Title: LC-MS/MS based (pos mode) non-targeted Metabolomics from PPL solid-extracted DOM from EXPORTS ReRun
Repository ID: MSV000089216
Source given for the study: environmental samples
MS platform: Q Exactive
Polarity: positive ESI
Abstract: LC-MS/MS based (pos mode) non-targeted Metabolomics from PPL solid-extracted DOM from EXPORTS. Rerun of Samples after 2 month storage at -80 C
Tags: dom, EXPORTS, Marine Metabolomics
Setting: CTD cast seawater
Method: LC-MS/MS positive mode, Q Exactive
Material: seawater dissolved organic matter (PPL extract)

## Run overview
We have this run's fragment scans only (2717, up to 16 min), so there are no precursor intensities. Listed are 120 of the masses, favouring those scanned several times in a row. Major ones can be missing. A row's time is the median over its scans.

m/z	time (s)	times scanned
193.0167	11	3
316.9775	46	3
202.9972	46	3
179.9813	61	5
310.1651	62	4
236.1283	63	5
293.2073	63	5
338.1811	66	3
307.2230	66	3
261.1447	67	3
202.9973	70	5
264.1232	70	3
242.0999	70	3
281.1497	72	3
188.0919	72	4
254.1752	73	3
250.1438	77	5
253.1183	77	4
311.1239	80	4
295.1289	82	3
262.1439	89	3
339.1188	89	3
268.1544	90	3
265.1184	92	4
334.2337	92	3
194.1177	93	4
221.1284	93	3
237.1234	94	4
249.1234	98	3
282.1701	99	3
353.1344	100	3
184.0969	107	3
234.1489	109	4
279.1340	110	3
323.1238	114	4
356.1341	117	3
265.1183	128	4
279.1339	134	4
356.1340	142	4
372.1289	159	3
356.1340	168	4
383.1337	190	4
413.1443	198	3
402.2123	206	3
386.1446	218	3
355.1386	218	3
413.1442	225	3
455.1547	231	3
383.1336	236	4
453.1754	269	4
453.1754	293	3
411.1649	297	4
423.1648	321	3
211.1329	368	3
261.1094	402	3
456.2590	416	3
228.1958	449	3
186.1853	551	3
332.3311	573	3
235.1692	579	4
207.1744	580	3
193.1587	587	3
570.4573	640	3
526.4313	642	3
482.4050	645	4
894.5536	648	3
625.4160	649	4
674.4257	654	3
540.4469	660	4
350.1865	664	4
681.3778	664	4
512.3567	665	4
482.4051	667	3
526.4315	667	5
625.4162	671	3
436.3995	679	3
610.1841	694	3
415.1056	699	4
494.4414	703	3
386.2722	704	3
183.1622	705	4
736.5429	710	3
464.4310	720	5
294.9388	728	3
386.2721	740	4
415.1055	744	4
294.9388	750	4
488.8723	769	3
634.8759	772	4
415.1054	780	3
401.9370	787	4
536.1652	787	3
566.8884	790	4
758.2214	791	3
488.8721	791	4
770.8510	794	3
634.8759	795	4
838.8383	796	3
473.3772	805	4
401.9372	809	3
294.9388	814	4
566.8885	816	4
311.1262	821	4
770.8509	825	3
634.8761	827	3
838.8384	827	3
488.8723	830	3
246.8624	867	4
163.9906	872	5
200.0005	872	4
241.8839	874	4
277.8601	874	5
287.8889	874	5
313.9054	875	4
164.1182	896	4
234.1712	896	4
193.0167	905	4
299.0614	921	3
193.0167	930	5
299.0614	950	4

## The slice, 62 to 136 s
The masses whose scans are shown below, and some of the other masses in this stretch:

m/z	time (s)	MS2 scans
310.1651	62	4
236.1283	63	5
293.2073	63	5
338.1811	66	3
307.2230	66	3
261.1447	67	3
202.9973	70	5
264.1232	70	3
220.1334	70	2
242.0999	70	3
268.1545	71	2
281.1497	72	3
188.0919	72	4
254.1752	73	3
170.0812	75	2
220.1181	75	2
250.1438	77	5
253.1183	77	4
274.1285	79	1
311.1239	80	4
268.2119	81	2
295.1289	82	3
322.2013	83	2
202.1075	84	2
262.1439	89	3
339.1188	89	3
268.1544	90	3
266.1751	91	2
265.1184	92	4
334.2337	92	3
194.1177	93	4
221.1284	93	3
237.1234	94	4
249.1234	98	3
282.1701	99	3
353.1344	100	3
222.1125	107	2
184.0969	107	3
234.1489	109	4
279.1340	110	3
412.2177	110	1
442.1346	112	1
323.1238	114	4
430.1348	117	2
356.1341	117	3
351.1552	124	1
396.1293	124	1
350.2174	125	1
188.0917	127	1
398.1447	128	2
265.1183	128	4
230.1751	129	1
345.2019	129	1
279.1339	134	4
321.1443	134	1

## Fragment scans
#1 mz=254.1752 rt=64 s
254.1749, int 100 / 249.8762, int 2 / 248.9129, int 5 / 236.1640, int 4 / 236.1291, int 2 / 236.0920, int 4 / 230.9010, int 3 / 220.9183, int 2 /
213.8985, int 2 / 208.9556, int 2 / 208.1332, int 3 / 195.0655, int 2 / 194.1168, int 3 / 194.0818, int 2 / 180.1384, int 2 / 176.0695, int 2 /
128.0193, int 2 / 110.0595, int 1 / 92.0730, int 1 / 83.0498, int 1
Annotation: Ion formula probably C14H24NO3+. A better scan would help confirm this.

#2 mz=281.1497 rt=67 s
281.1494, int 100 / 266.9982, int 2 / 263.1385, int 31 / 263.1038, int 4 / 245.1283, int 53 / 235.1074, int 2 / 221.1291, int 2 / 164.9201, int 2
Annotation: Composition C14H21N2O4+; not identified further. Estimated probability 0.99.
Peak assignments:
  221.1291 C12H17N2O2+ (C2H4O2 lost)
  245.1283 C14H17N2O2+ (2 H2O lost)
  281.1494 precursor
Possible structures for C14H20N2O4 [M+H]+ (probability):
  0.16 NCCCC(NC(Cc1ccccc1)C(=O)O)C(=O)O
  0.09 2,5-bis(propylamino)terephthalic acid, CCCNc1cc(C(=O)O)c(NCCC)cc1C(=O)O
  0.75 not listed

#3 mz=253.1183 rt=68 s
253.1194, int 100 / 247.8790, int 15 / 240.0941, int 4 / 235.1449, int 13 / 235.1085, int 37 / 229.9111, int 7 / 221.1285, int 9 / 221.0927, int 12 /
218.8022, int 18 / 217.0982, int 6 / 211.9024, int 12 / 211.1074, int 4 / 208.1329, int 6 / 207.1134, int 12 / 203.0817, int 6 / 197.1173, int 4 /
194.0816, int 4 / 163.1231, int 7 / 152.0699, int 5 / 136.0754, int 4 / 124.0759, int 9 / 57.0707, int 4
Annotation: Composition C12H17N2O4+; not identified further. Estimated probability 0.94.
Peak assignments:
  57.0707 C4H9+
  124.0759 C7H10NO+
  136.0754 C8H10NO+
  163.1231 C10H15N2+ (C2H2O4 lost)
  194.0816 C10H12NO3+ (C2H5NO lost)
  197.1173 C11H17O3+ (CN2O lost)
  203.0817 C11H11N2O2+
  207.1134 C11H15N2O2+ (CH2O2 lost)
  211.1074 C10H15N2O3+ (C2H2O lost)
  217.0982 C12H13N2O2+ (2 H2O lost)
  221.0927 C11H13N2O3+ (CH4O lost)
  235.1085 C12H15N2O3+ (H2O lost)
  253.1194 precursor
Possible structures for C12H16N2O4 [M+H]+ (probability):
  0.14 3-ethyl-2,5-pyrazinedipropanoic acid, CCc1nc(CCC(=O)O)cnc1CCC(=O)O
  0.86 not listed

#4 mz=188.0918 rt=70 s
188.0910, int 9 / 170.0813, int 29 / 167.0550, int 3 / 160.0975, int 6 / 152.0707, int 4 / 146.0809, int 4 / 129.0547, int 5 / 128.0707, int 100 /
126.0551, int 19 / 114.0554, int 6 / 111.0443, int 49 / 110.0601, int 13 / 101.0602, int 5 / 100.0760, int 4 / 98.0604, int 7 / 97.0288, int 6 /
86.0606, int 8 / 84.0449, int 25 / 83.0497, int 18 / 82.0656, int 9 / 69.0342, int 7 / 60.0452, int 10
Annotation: Composition C8H14NO4+; not identified further. Estimated probability 1.00. Class: Organooxygen compounds. May be an in-source fragment.
Peak assignments:
  60.0452 C2H6NO+
  69.0342 C4H5O+
  82.0656 C5H8N+
  83.0497 C5H7O+
  84.0449 C4H6NO+
  86.0606 C4H8NO+
  97.0288 C5H5O2+ (C3H9NO2 lost)
  98.0604 C5H8NO+ (C3H6O3 lost)
  101.0602 C5H9O2+ (C3H5NO2 lost)
  110.0601 C6H8NO+ (C2H6O3 lost)
  111.0443 C6H7O2+ (C2H7NO2 lost)
  114.0554 C5H8NO2+ (C3H6O2 lost)
  126.0551 C6H8NO2+ (C2H6O2 lost)
  128.0707 C6H10NO2+ (C2H4O2 lost)
  129.0547 C6H9O3+ (C2H5NO lost)
  146.0809 C6H12NO3+ (C2H2O lost)
  152.0707 C8H10NO2+ (2 H2O lost)
  160.0975 C7H14NO3+ (CO lost)
  170.0813 C8H12NO3+ (H2O lost)
  188.0910 precursor

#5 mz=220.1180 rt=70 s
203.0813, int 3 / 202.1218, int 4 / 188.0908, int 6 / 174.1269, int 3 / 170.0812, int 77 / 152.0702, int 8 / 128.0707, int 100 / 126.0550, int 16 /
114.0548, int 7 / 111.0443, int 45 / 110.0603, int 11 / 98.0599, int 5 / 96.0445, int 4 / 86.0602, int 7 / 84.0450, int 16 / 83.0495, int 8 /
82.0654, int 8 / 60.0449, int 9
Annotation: Ion C9H18NO5+, likely [M+H]+ of C9H17NO5; structure open. Estimated probability 0.97. Class: Organooxygen compounds.
Peak assignments:
  60.0449 C2H6NO+
  82.0654 C5H8N+
  83.0495 C5H7O+
  84.0450 C4H6NO+
  86.0602 C4H8NO+
  96.0445 C5H6NO+
  98.0599 C5H8NO+
  110.0603 C6H8NO+
  111.0443 C6H7O2+
  114.0548 C5H8NO2+
  126.0550 C6H8NO2+
  128.0707 C6H10NO2+ (C3H8O3 lost)
  152.0702 C8H10NO2+
  170.0812 C8H12NO3+

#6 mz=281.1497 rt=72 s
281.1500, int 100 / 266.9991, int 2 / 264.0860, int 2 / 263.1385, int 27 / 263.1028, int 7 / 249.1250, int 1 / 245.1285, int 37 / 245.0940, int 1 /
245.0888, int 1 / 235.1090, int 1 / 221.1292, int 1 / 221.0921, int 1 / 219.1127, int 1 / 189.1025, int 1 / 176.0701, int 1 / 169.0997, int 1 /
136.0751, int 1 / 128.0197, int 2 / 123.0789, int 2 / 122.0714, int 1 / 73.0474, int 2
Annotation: Composition C14H21N2O4+; not identified further. Estimated probability 0.99.
Peak assignments:
  245.1285 C14H17N2O2+ (2 H2O lost)
  281.1500 precursor
Possible structures for C14H20N2O4 [M+H]+ (probability):
  0.16 NCCCC(NC(Cc1ccccc1)C(=O)O)C(=O)O
  0.09 2,5-bis(propylamino)terephthalic acid, CCCNc1cc(C(=O)O)c(NCCC)cc1C(=O)O
  0.75 not listed

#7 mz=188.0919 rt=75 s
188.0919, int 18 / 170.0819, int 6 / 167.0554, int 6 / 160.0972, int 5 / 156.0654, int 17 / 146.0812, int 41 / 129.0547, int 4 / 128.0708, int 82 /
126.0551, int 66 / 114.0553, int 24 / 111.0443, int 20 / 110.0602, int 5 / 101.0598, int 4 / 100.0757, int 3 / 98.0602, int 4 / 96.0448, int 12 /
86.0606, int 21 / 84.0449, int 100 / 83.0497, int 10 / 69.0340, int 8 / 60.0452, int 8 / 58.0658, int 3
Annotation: Composition C8H14NO4+; not identified further. Estimated probability 1.00. Class: Organooxygen compounds.
Peak assignments:
  60.0452 C2H6NO+
  69.0340 C4H5O+
  83.0497 C5H7O+
  84.0449 C4H6NO+
  86.0606 C4H8NO+
  96.0448 C5H6NO+ (C3H8O3 lost)
  101.0598 C5H9O2+ (C3H5NO2 lost)
  110.0602 C6H8NO+ (C2H6O3 lost)
  111.0443 C6H7O2+ (C2H7NO2 lost)
  114.0553 C5H8NO2+ (C3H6O2 lost)
  126.0551 C6H8NO2+ (C2H6O2 lost)
  128.0708 C6H10NO2+ (C2H4O2 lost)
  146.0812 C6H12NO3+ (C2H2O lost)
  156.0654 C7H10NO3+ (CH4O lost)
  160.0972 C7H14NO3+ (CO lost)
  170.0819 C8H12NO3+ (H2O lost)
  188.0919 precursor

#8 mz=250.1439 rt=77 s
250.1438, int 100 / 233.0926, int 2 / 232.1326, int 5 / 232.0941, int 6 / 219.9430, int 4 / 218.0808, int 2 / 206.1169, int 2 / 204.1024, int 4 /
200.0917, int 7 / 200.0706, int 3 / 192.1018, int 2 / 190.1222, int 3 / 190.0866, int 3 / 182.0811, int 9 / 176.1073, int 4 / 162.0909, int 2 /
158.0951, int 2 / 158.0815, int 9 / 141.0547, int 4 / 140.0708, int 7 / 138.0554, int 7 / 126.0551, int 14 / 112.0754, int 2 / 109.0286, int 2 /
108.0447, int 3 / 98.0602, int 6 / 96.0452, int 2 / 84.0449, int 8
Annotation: Composition C14H20NO3+; not identified further. Estimated probability 1.00.
Peak assignments:
  84.0449 C4H6NO+
  96.0452 C5H6NO+
  98.0602 C5H8NO+
  108.0447 C6H6NO+
  109.0286 C6H5O2+
  112.0754 C6H10NO+
  126.0551 C6H8NO2+
  138.0554 C7H8NO2+
  140.0708 C7H10NO2+
  141.0547 C7H9O3+
  158.0815 C7H12NO3+ (C7H8 lost)
  162.0909 C10H12NO+ (C4H8O2 lost)
  176.1073 C11H14NO+ (C3H6O2 lost)
  182.0811 C9H12NO3+ (C5H8 lost)
  190.0866 C11H12NO2+ (C3H8O lost)
  190.1222 C12H16NO+ (C2H4O2 lost)
  192.1018 C11H14NO2+ (C3H6O lost)
  204.1024 C12H14NO2+ (C2H6O lost)
  250.1438 precursor

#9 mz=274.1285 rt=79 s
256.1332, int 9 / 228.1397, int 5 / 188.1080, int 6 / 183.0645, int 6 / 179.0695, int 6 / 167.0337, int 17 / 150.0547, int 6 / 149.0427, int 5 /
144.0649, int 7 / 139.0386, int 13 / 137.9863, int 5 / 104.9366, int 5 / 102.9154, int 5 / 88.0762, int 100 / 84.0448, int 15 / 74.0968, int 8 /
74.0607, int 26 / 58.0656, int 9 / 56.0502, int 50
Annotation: Ion formula probably C12H20NO6+. Estimated probability 0.53.
Peak assignments:
  56.0502 C3H6N+
  58.0656 C3H8N+
  74.0607 C3H8NO+
  74.0968 C4H12N+
  84.0448 C4H6NO+
  88.0762 C4H10NO+
  139.0386 C7H7O3+
  150.0547 C8H8NO2+

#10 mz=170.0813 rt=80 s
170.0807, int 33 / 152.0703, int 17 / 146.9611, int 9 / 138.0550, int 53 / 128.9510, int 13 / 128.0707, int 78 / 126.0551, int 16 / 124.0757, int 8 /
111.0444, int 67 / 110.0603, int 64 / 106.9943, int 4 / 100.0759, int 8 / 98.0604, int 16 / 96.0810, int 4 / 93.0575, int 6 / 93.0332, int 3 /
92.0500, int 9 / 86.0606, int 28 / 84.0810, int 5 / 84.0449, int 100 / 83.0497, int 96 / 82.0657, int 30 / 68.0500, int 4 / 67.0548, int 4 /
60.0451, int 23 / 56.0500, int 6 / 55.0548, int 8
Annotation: Composition C8H12NO3+; not identified further. May be an in-source fragment. Estimated probability 1.00.
Peak assignments:
  55.0548 C4H7+
  56.0500 C3H6N+
  60.0451 C2H6NO+
  68.0500 C4H6N+
  82.0657 C5H8N+ (C3H4O3 lost)
  83.0497 C5H7O+ (C3H5NO2 lost)
  84.0449 C4H6NO+ (C4H6O2 lost)
  84.0810 C5H10N+ (C3H2O3 lost)
  86.0606 C4H8NO+ (C4H4O2 lost)
  92.0500 C6H6N+ (C2H6O3 lost)
  98.0604 C5H8NO+ (C3H4O2 lost)
  100.0759 C5H10NO+ (C3H2O2 lost)
  110.0603 C6H8NO+ (C2H4O2 lost)
  111.0444 C6H7O2+ (C2H5NO lost)
  124.0757 C7H10NO+ (CH2O2 lost)
  126.0551 C6H8NO2+ (C2H4O lost)
  128.0707 C6H10NO2+ (C2H2O lost)
  138.0550 C7H8NO2+ (CH4O lost)
  152.0703 C8H10NO2+ (H2O lost)
  170.0807 precursor

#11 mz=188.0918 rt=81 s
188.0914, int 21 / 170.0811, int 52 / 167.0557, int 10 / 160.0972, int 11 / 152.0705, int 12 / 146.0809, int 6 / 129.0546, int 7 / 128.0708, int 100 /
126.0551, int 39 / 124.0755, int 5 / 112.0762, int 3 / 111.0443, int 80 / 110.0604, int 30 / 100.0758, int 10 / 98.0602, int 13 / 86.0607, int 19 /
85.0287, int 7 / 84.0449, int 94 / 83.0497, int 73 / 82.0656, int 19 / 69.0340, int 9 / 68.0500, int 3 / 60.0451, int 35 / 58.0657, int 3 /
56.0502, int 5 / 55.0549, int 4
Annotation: Composition C8H14NO4+; not identified further. Estimated probability 1.00. Class: Organooxygen compounds.
Peak assignments:
  55.0549 C4H7+
  56.0502 C3H6N+
  60.0451 C2H6NO+
  69.0340 C4H5O+
  82.0656 C5H8N+
  83.0497 C5H7O+
  84.0449 C4H6NO+
  85.0287 C4H5O2+
  86.0607 C4H8NO+
  98.0602 C5H8NO+ (C3H6O3 lost)
  100.0758 C5H10NO+ (C3H4O3 lost)
  110.0604 C6H8NO+ (C2H6O3 lost)
  111.0443 C6H7O2+ (C2H7NO2 lost)
  124.0755 C7H10NO+ (CH2O2 + H2O lost)
  126.0551 C6H8NO2+ (C2H6O2 lost)
  128.0708 C6H10NO2+ (C2H4O2 lost)
  129.0546 C6H9O3+ (C2H5NO lost)
  146.0809 C6H12NO3+ (C2H2O lost)
  152.0705 C8H10NO2+ (2 H2O lost)
  160.0972 C7H14NO3+ (CO lost)
  170.0811 C8H12NO3+ (H2O lost)
  188.0914 precursor

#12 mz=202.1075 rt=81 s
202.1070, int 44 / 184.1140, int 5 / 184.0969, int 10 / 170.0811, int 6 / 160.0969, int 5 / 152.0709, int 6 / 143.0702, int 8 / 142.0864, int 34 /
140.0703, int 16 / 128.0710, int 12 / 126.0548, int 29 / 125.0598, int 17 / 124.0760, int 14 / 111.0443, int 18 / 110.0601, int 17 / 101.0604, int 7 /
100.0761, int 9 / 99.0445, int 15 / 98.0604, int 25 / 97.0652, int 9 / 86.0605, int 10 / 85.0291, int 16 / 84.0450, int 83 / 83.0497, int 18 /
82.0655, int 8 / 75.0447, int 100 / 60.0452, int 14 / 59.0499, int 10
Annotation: Composition C9H16NO4+; not identified further. Estimated probability 1.00.
Peak assignments:
  59.0499 C3H7O+
  60.0452 C2H6NO+
  75.0447 C3H7O2+
  82.0655 C5H8N+
  83.0497 C5H7O+
  84.0450 C4H6NO+
  85.0291 C4H5O2+
  86.0605 C4H8NO+
  97.0652 C6H9O+
  98.0604 C5H8NO+
  99.0445 C5H7O2+
  100.0761 C5H10NO+
  101.0604 C5H9O2+
  110.0601 C6H8NO+ (C3H8O3 lost)
  111.0443 C6H7O2+ (C3H9NO2 lost)
  124.0760 C7H10NO+ (C2H6O3 lost)
  125.0598 C7H9O2+ (C2H7NO2 lost)
  126.0548 C6H8NO2+ (C3H8O2 lost)
  128.0710 C6H10NO2+ (C3H6O2 lost)
  140.0703 C7H10NO2+ (C2H6O2 lost)
  142.0864 C7H12NO2+ (C2H4O2 lost)
  143.0702 C7H11O3+ (C2H5NO lost)
  152.0709 C8H10NO2+
  160.0969 C7H14NO3+ (C2H2O lost)
  170.0811 C8H12NO3+ (CH4O lost)
  184.0969 C9H14NO3+ (H2O lost)
  202.1070 precursor

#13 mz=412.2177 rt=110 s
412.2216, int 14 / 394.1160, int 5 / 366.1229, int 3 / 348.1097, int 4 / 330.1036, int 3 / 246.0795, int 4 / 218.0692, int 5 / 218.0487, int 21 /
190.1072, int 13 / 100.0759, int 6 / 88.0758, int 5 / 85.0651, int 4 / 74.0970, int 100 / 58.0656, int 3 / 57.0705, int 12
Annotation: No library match. No formula scored well. Fragments with one fitting formula: 100.0759 C5H10NO+, 74.0970 C4H12N+, 57.0705 C4H9+.

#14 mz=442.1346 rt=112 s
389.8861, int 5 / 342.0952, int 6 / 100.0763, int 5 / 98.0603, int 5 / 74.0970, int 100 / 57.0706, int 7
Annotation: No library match. Ranked ion formulas (unconfirmed): C19H24NO11+ 0.85; C23H25ClN3O2S+ 0.08. Fragments with one fitting formula: 100.0763 C5H10NO+, 98.0603 C5H8NO+, 74.0970 C4H12N+.

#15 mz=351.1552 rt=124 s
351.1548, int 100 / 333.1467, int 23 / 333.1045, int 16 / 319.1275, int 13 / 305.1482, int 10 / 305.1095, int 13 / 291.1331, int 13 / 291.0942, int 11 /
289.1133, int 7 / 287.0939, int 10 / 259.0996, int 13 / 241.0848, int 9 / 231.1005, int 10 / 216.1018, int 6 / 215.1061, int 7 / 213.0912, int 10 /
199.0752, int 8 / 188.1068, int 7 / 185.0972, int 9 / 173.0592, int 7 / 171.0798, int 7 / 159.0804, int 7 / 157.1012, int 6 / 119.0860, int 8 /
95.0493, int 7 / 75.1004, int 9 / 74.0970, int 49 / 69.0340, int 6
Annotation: Ion formula probably C17H23N2O6+.

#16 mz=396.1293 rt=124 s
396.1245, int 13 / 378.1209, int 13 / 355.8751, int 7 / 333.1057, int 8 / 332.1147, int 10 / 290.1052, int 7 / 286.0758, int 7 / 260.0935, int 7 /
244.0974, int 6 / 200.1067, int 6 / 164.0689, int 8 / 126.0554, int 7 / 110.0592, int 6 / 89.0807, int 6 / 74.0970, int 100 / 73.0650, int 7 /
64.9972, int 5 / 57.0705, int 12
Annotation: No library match. No formula scored well. Losses from the precursor: H2O to 378.1209, CH2O2 + H2O to 332.1147. Fragments with one fitting formula: 126.0554 C6H8NO2+, 74.0970 C4H12N+, 73.0650 C4H9O+, 57.0705 C4H9+.

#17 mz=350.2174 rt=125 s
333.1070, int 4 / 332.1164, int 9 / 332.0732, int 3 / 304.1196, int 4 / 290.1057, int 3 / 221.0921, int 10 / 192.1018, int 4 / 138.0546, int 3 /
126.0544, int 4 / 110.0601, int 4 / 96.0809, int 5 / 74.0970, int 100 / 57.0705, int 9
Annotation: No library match. Ranked ion formulas (unconfirmed): C16H32NO7+ 0.56. Assuming C16H32NO7+: peaks explained: 192.1018 C11H14NO2+, 57.0705 C4H9+.

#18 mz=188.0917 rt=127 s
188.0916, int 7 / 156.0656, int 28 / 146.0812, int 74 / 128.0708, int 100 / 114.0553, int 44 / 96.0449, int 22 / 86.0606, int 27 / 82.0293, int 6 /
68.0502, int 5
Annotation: Composition C8H14NO4+; not identified further. A better scan would help confirm this. Estimated probability 0.98.
Peak assignments:
  68.0502 C4H6N+
  82.0293 C4H4NO+
  86.0606 C4H8NO+
  96.0449 C5H6NO+ (C3H8O3 lost)
  114.0553 C5H8NO2+ (C3H6O2 lost)
  128.0708 C6H10NO2+ (C2H4O2 lost)
  146.0812 C6H12NO3+ (C2H2O lost)
  156.0656 C7H10NO3+ (CH4O lost)
  188.0916 precursor

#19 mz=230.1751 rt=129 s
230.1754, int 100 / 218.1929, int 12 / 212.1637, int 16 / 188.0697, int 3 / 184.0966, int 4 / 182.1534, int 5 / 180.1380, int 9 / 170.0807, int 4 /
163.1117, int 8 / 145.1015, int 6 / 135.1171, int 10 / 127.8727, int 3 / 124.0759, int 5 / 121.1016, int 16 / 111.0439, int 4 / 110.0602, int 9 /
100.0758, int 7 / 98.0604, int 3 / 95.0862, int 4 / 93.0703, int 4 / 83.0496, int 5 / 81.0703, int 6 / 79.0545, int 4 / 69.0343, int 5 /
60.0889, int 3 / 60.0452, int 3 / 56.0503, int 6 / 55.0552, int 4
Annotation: Composition C12H24NO3+; not identified further. Estimated probability 0.99.
Peak assignments:
  55.0552 C4H7+
  56.0503 C3H6N+
  60.0452 C2H6NO+
  69.0343 C4H5O+
  79.0545 C6H7+
  81.0703 C6H9+
  83.0496 C5H7O+
  93.0703 C7H9+
  95.0862 C7H11+
  98.0604 C5H8NO+
  100.0758 C5H10NO+
  110.0602 C6H8NO+
  111.0439 C6H7O2+
  121.1016 C9H13+
  124.0759 C7H10NO+
  135.1171 C10H15+
  145.1015 C11H13+
  163.1117 C11H15O+
  180.1380 C11H18NO+
  230.1754 precursor

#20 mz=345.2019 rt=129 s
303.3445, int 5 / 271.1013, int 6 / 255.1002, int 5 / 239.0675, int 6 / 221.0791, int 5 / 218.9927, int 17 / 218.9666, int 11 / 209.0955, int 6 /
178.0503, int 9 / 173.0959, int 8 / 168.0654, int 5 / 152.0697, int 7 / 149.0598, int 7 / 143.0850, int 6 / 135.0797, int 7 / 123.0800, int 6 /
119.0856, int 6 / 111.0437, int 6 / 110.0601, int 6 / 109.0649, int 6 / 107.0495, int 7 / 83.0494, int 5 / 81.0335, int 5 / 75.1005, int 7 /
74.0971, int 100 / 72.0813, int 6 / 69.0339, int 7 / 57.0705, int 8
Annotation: Ion formula probably C16H29N2O6+. Estimated probability 0.58.
Peak assignments:
  57.0705 C4H9+
  69.0339 C4H5O+
  72.0813 C4H10N+
  74.0971 C4H12N+
  81.0335 C5H5O+
  83.0494 C5H7O+
  107.0495 C7H7O+
  109.0649 C7H9O+
  110.0601 C6H8NO+
  111.0437 C6H7O2+
  119.0856 C9H11+
  123.0800 C8H11O+
  143.0850 C11H11+
  149.0598 C9H9O2+
  168.0654 C8H10NO3+
  173.0959 C12H13O+
  178.0503 C9H8NO3+

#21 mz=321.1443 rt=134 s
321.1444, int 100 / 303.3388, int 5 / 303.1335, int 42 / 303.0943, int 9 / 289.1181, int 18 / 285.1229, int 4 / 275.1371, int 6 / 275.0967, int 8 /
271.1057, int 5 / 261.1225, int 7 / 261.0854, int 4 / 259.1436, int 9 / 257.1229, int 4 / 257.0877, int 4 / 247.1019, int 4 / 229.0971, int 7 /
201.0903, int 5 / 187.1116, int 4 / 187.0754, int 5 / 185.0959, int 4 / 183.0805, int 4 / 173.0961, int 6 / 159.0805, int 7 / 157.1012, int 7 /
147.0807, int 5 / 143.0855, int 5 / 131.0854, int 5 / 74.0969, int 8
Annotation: Ion C16H21N2O5+, likely [M+H]+ of C16H20N2O5; structure open.

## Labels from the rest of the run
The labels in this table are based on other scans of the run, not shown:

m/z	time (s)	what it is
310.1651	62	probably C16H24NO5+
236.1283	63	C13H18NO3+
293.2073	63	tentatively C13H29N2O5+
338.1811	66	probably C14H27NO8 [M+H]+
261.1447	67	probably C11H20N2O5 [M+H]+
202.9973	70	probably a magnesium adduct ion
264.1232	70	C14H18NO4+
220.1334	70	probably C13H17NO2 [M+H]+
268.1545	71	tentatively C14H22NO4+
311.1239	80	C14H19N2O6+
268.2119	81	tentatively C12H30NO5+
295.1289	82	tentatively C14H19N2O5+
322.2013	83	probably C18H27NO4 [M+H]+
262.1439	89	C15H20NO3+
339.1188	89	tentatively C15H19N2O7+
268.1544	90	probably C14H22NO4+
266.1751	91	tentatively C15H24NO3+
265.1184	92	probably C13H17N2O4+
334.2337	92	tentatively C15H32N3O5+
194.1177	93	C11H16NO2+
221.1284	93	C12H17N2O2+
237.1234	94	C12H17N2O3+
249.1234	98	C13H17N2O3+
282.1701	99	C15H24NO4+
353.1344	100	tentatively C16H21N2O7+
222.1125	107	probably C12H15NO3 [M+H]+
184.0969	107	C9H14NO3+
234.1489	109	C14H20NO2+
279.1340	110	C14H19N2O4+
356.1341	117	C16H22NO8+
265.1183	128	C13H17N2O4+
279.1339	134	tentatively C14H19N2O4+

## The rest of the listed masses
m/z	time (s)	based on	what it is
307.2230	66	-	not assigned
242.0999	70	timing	probably [M+Na]+ of the molecule that gives 220.1181 (C9H17NO5)
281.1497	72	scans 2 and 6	C14H21N2O4+
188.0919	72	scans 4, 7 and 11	C8H14NO4+
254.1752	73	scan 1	tentatively C14H24NO3+
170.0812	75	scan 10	C8H12NO3+
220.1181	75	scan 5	probably C9H17NO5 [M+H]+
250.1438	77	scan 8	C14H20NO3+
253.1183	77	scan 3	C12H17N2O4+
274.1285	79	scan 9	tentatively C12H20NO6+
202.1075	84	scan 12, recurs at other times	C9H16NO4+ (perhaps background, or a peak's tail)
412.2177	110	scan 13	not assigned
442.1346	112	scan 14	not assigned
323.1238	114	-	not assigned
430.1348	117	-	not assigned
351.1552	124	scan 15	tentatively C17H23N2O6+
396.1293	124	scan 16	not assigned
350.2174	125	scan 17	not assigned
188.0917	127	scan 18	probably C8H14NO4+
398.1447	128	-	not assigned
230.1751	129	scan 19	C12H24NO3+
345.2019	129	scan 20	tentatively C16H29N2O6+
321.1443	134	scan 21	probably C16H20N2O5 [M+H]+

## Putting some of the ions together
- At 75 s, 2 masses probably come from one molecule, C9H17NO5: 220.1181 [M+H]+ and 242.0999 [M+Na]+.